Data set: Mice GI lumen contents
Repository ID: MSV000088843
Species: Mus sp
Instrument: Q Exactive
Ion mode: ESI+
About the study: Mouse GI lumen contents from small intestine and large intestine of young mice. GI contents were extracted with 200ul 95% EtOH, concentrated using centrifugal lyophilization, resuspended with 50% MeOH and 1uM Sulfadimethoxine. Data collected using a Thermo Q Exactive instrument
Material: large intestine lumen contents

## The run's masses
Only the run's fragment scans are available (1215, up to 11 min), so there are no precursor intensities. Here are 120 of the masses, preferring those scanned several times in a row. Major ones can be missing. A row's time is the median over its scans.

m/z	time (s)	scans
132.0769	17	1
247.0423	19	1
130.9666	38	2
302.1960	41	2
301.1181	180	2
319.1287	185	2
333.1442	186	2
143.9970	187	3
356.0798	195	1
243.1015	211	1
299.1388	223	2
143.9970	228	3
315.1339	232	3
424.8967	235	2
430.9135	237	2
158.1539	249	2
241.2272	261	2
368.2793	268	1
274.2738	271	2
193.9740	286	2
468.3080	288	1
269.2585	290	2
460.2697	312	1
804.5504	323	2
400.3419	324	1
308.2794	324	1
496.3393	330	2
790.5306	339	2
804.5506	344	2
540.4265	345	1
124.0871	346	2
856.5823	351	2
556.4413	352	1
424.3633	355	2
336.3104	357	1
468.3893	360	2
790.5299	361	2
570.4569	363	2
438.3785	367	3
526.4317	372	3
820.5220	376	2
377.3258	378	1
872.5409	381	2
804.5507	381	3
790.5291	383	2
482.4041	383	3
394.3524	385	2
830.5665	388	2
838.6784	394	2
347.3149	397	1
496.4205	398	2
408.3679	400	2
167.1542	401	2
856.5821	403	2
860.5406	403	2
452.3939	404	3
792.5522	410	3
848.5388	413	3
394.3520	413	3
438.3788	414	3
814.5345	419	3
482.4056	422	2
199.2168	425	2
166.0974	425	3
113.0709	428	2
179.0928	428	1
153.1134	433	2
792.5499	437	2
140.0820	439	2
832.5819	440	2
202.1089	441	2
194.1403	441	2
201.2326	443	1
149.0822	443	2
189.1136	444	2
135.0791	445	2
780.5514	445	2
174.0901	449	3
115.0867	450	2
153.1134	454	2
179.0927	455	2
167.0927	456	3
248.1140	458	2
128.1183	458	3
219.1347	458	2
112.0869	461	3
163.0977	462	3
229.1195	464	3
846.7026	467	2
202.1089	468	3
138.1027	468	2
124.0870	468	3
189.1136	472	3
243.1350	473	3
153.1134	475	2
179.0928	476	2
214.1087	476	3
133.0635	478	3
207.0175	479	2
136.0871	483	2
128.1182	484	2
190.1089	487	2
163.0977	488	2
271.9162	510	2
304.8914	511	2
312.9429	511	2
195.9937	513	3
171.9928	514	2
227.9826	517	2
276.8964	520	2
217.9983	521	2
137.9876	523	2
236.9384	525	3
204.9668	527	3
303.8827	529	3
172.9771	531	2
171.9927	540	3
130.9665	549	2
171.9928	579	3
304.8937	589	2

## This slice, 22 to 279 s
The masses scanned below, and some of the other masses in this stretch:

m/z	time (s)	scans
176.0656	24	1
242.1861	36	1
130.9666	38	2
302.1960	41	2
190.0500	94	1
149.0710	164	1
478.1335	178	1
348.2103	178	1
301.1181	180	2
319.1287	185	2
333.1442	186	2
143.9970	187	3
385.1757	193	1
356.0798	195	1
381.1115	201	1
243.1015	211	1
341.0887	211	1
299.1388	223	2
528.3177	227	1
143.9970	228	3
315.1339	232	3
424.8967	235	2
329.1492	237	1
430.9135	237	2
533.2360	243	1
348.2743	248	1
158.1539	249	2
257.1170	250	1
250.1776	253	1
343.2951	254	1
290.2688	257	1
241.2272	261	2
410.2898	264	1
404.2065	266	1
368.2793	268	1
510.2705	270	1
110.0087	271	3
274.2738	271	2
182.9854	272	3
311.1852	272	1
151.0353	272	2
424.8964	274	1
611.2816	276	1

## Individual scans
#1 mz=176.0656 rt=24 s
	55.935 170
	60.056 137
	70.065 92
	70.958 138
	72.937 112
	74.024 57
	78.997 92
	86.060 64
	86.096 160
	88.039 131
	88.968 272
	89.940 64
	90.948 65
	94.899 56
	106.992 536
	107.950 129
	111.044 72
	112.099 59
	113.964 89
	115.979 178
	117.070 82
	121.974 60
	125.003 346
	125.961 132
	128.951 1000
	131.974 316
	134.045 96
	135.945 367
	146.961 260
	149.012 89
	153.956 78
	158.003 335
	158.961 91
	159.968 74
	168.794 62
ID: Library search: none. No formula scored well. By mass alone: 117.070 C9H9+, 88.039 C3H6NO2+, 74.024 C2H4NO2+.

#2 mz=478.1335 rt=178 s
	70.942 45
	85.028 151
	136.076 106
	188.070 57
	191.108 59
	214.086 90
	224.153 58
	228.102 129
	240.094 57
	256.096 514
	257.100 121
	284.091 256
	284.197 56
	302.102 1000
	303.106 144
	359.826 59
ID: The ion is C22H24NO11+.
Peak assignments: 85.028 C4H5O2+; 136.076 C8H10NO+; 188.070 C11H10NO2+; 214.086 C13H12NO2+; 228.102 C14H14NO2+; 256.096 C15H14NO3+; 284.091 C16H14NO4+; 302.102 C16H16NO5+

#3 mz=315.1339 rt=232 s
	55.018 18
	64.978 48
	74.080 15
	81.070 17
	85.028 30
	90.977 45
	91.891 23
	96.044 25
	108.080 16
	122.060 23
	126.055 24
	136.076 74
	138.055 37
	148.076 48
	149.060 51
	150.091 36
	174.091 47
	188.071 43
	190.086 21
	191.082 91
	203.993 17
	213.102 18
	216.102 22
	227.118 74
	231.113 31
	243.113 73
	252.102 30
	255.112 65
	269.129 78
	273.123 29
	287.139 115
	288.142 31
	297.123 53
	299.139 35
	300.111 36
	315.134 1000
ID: C17H19N2O4+; most likely C17H18N2O4 as [M+H]+. No structure assigned.
Peak assignments: 55.018 C3H3O+; 81.070 C6H9+; 85.028 C4H5O2+; 96.044 C5H6NO+; 108.080 C7H10N+; 122.060 C7H8NO+; 126.055 C6H8NO2+; 136.076 C8H10NO+; 138.055 C7H8NO2+; 148.076 C9H10NO+; 149.060 C9H9O2+; 150.091 C9H12NO+; 174.091 C11H12NO+; 188.071 C11H10NO2+; 190.086 C11H12NO2+; 191.082 C10H11N2O2+; 213.102 C13H13N2O+; 216.102 C13H14NO2+ loss of C4H5NO2; 227.118 C14H15N2O+ loss of C3H4O3; 231.113 C13H15N2O2+ loss of C4H4O2; 243.113 C14H15N2O2+ loss of C3H4O2; 252.102 C16H14NO2+ loss of CH5NO2; 255.112 C15H15N2O2+ loss of C2H4O2; 269.129 C16H17N2O2+ loss of CH2O2; 273.123 C15H17N2O3+ loss of C2H2O; 287.139 C16H19N2O3+ loss of CO; 297.123 C17H17N2O3+ loss of H2O; 300.111 C16H16N2O4+•; 315.134 C17H19N2O4+ precursor

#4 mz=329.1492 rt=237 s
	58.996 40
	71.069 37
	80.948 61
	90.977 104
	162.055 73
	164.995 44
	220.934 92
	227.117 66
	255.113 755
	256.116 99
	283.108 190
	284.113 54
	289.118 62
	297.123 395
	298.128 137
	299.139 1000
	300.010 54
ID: Tentative composition C18H21N2O4+.
Peak assignments: 162.055 C9H8NO2+; 255.113 C15H15N2O2+ loss of C3H6O2; 283.108 C16H15N2O3+ loss of C2H6O; 289.118 C15H17N2O4+ loss of C3H4; 297.123 C17H17N2O3+ loss of CH4O; 299.139 C17H19N2O3+ loss of CH2O

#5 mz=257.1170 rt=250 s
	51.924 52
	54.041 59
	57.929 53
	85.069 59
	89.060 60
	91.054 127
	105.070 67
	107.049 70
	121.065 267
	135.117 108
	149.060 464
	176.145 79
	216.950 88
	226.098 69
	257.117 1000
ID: C16H17O3+; most likely C16H16O3 as [M+H]+. No structure assigned.
Peak assignments: 91.054 C7H7+; 105.070 C8H9+; 107.049 C7H7O+; 121.065 C8H9O+; 149.060 C9H9O2+; 226.098 C15H14O2+•; 257.117 C16H17O3+ precursor

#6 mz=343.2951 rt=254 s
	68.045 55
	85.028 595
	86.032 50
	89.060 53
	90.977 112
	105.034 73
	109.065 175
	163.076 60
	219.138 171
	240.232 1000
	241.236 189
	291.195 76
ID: [M]+ of C19H39N2O3: Lauramidopropyl betaine, CCCCCCCCCCCC(=O)NCCC[N+](C)(C)CC(=O)[O-], or an isomer much like it. Class: Carboxylic acids and derivatives.
Peak assignments: 85.028 C4H5O2+; 105.034 C7H5O+; 109.065 C7H9O+; 163.076 C10H11O2+; 240.232 C15H30NO+

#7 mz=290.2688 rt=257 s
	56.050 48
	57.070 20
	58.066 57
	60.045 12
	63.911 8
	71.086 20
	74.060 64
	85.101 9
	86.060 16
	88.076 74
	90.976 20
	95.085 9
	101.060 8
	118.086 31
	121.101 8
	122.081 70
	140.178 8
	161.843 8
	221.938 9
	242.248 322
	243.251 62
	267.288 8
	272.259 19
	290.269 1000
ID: The ion is C16H36NO3+. Class: Organonitrogen compounds.
Peak assignments: 56.050 C3H6N+; 57.070 C4H9+; 58.066 C3H8N+; 71.086 C5H11+; 74.060 C3H8NO+; 86.060 C4H8NO+; 88.076 C4H10NO+; 118.086 C5H12NO2+; 122.081 C4H12NO3+; 242.248 C15H32NO+ loss of CH4O2; 272.259 C16H34NO2+ loss of H2O; 290.269 C16H36NO3+ precursor

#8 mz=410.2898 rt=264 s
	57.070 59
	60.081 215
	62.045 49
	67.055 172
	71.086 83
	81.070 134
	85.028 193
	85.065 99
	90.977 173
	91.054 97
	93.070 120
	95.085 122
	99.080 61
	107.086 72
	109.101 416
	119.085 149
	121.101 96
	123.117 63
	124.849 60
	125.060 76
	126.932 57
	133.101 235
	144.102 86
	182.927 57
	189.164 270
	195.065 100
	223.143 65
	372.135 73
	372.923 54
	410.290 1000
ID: acylcarnitine; CAR 16:3;O; C23H39NO5; [M+H]+.
Peak assignments: 57.070 C4H9+; 60.081 C3H10N+; 67.055 C5H7+; 71.086 C5H11+; 81.070 C6H9+; 85.028 C4H5O2+; 85.065 C5H9O+; 91.054 C7H7+; 93.070 C7H9+; 95.085 C7H11+; 99.080 C6H11O+; 107.086 C8H11+; 109.101 C8H13+; 119.085 C9H11+; 121.101 C9H13+; 123.117 C9H15+; 125.060 C7H9O2+; 133.101 C10H13+; 144.102 C7H14NO2+; 189.164 C14H21+; 195.065 C10H11O4+; 410.290 C23H40NO5+ precursor

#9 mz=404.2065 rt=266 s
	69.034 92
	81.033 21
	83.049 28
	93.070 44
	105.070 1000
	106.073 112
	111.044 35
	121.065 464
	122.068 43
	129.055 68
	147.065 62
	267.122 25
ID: C22H30NO6+; most likely C22H26O6 as [M+NH4]+. No structure assigned.
Peak assignments: 69.034 C4H5O+; 93.070 C7H9+; 105.070 C8H9+; 121.065 C8H9O+; 129.055 C6H9O3+; 147.065 C6H11O4+
Possible structures for C22H26O6 [M+NH4]+ (probability): Cc1ccc(C2OC3COC(c4ccc(C)cc4)OC3C(C(O)CO)O2)cc1 47%; Cc1ccc(C2OCC(C(O)C(O)C3COC(c4ccc(C)cc4)O3)O2)cc1 9%; Cc1ccccc1C1OC2COC(c3ccccc3C)OC2C(C(O)CO)O1 4%; Cc1ccc(C2OCC(C3OC(c4ccc(C)cc4)OC3C(O)CO)O2)cc1 3%; other 37%

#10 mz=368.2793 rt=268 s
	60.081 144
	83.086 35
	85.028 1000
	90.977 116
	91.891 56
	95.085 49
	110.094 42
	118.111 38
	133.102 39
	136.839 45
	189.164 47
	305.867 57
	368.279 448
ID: The ion is C21H38NO4+. Class: Fatty Acyls.
Peak assignments: 60.081 C3H10N+; 85.028 C4H5O2+; 95.085 C7H11+; 189.164 C14H21+; 368.279 C21H38NO4+ precursor

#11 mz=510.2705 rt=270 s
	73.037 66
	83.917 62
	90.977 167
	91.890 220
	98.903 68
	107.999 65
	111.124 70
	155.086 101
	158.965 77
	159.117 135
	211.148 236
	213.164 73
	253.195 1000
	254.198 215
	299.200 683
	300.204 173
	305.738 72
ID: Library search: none. No formula scored well. By mass alone: 159.117 C12H15+, 155.086 C12H11+.

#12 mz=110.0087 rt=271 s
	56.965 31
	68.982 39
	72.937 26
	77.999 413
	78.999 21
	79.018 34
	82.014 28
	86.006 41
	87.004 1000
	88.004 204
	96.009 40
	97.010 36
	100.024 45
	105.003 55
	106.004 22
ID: Reads as magnesium adduct ion (MgC3H4NO2+).

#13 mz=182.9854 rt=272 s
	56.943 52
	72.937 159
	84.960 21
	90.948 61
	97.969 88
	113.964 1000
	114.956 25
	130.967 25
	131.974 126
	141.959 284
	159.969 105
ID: Likely inorganic or metal-containing ion.

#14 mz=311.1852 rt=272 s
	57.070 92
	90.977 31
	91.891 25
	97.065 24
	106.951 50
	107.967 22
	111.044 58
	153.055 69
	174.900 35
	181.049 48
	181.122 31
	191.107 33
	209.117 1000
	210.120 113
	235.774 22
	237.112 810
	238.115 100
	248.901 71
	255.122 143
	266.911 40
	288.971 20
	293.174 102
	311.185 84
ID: C17H27O5+; most likely C17H26O5 as [M+H]+. No structure assigned.
Peak assignments: 57.070 C4H9+; 111.044 C6H7O2+; 153.055 C8H9O3+; 181.049 C9H9O4+; 209.117 C12H17O3+; 237.112 C13H17O4+ loss of C4H10O; 255.122 C13H19O5+ loss of C4H8; 293.174 C17H25O4+ loss of H2O; 311.185 C17H27O5+ precursor

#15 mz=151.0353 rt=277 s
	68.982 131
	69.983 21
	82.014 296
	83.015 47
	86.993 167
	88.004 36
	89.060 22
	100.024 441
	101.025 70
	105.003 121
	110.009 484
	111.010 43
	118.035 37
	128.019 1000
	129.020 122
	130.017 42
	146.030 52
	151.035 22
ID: Reads as magnesium adduct ion (MgC5H7N2O2+).

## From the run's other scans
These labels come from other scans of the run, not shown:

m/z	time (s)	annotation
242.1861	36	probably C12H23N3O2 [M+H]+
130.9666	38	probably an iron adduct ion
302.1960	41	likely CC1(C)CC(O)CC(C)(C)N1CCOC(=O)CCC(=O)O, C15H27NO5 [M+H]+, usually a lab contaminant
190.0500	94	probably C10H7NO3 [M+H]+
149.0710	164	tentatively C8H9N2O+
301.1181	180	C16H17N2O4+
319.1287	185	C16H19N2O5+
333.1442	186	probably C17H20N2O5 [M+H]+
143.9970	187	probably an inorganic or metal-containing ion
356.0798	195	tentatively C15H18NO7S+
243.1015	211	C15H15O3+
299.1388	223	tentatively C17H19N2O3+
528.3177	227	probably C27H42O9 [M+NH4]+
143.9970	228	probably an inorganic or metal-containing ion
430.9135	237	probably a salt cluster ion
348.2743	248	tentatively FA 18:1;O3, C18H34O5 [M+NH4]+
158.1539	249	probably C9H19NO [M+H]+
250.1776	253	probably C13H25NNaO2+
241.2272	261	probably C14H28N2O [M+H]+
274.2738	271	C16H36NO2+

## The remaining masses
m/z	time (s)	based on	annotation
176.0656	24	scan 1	unlabelled
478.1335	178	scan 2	C22H24NO11+
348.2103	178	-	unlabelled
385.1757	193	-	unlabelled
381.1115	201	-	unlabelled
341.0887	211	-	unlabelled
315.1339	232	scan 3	probably C17H18N2O4 [M+H]+
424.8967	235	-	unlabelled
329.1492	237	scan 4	tentatively C18H21N2O4+
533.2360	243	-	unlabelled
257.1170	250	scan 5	probably C16H16O3 [M+H]+
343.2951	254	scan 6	Lauramidopropyl betaine or an isomer, C19H39N2O3 [M]+, usually a lab contaminant
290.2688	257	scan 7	C16H36NO3+
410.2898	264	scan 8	CAR 16:3;O, C23H39NO5 [M+H]+
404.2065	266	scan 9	probably C22H26O6 [M+NH4]+
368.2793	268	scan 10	C21H38NO4+
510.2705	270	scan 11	unlabelled
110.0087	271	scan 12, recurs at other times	probably a magnesium adduct ion (perhaps background, or a peak's tail)
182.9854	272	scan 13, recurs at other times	probably an inorganic or metal-containing ion (perhaps background, or a peak's tail)
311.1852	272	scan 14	probably C17H26O5 [M+H]+
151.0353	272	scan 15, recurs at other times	probably a magnesium adduct ion (perhaps background, or a peak's tail)
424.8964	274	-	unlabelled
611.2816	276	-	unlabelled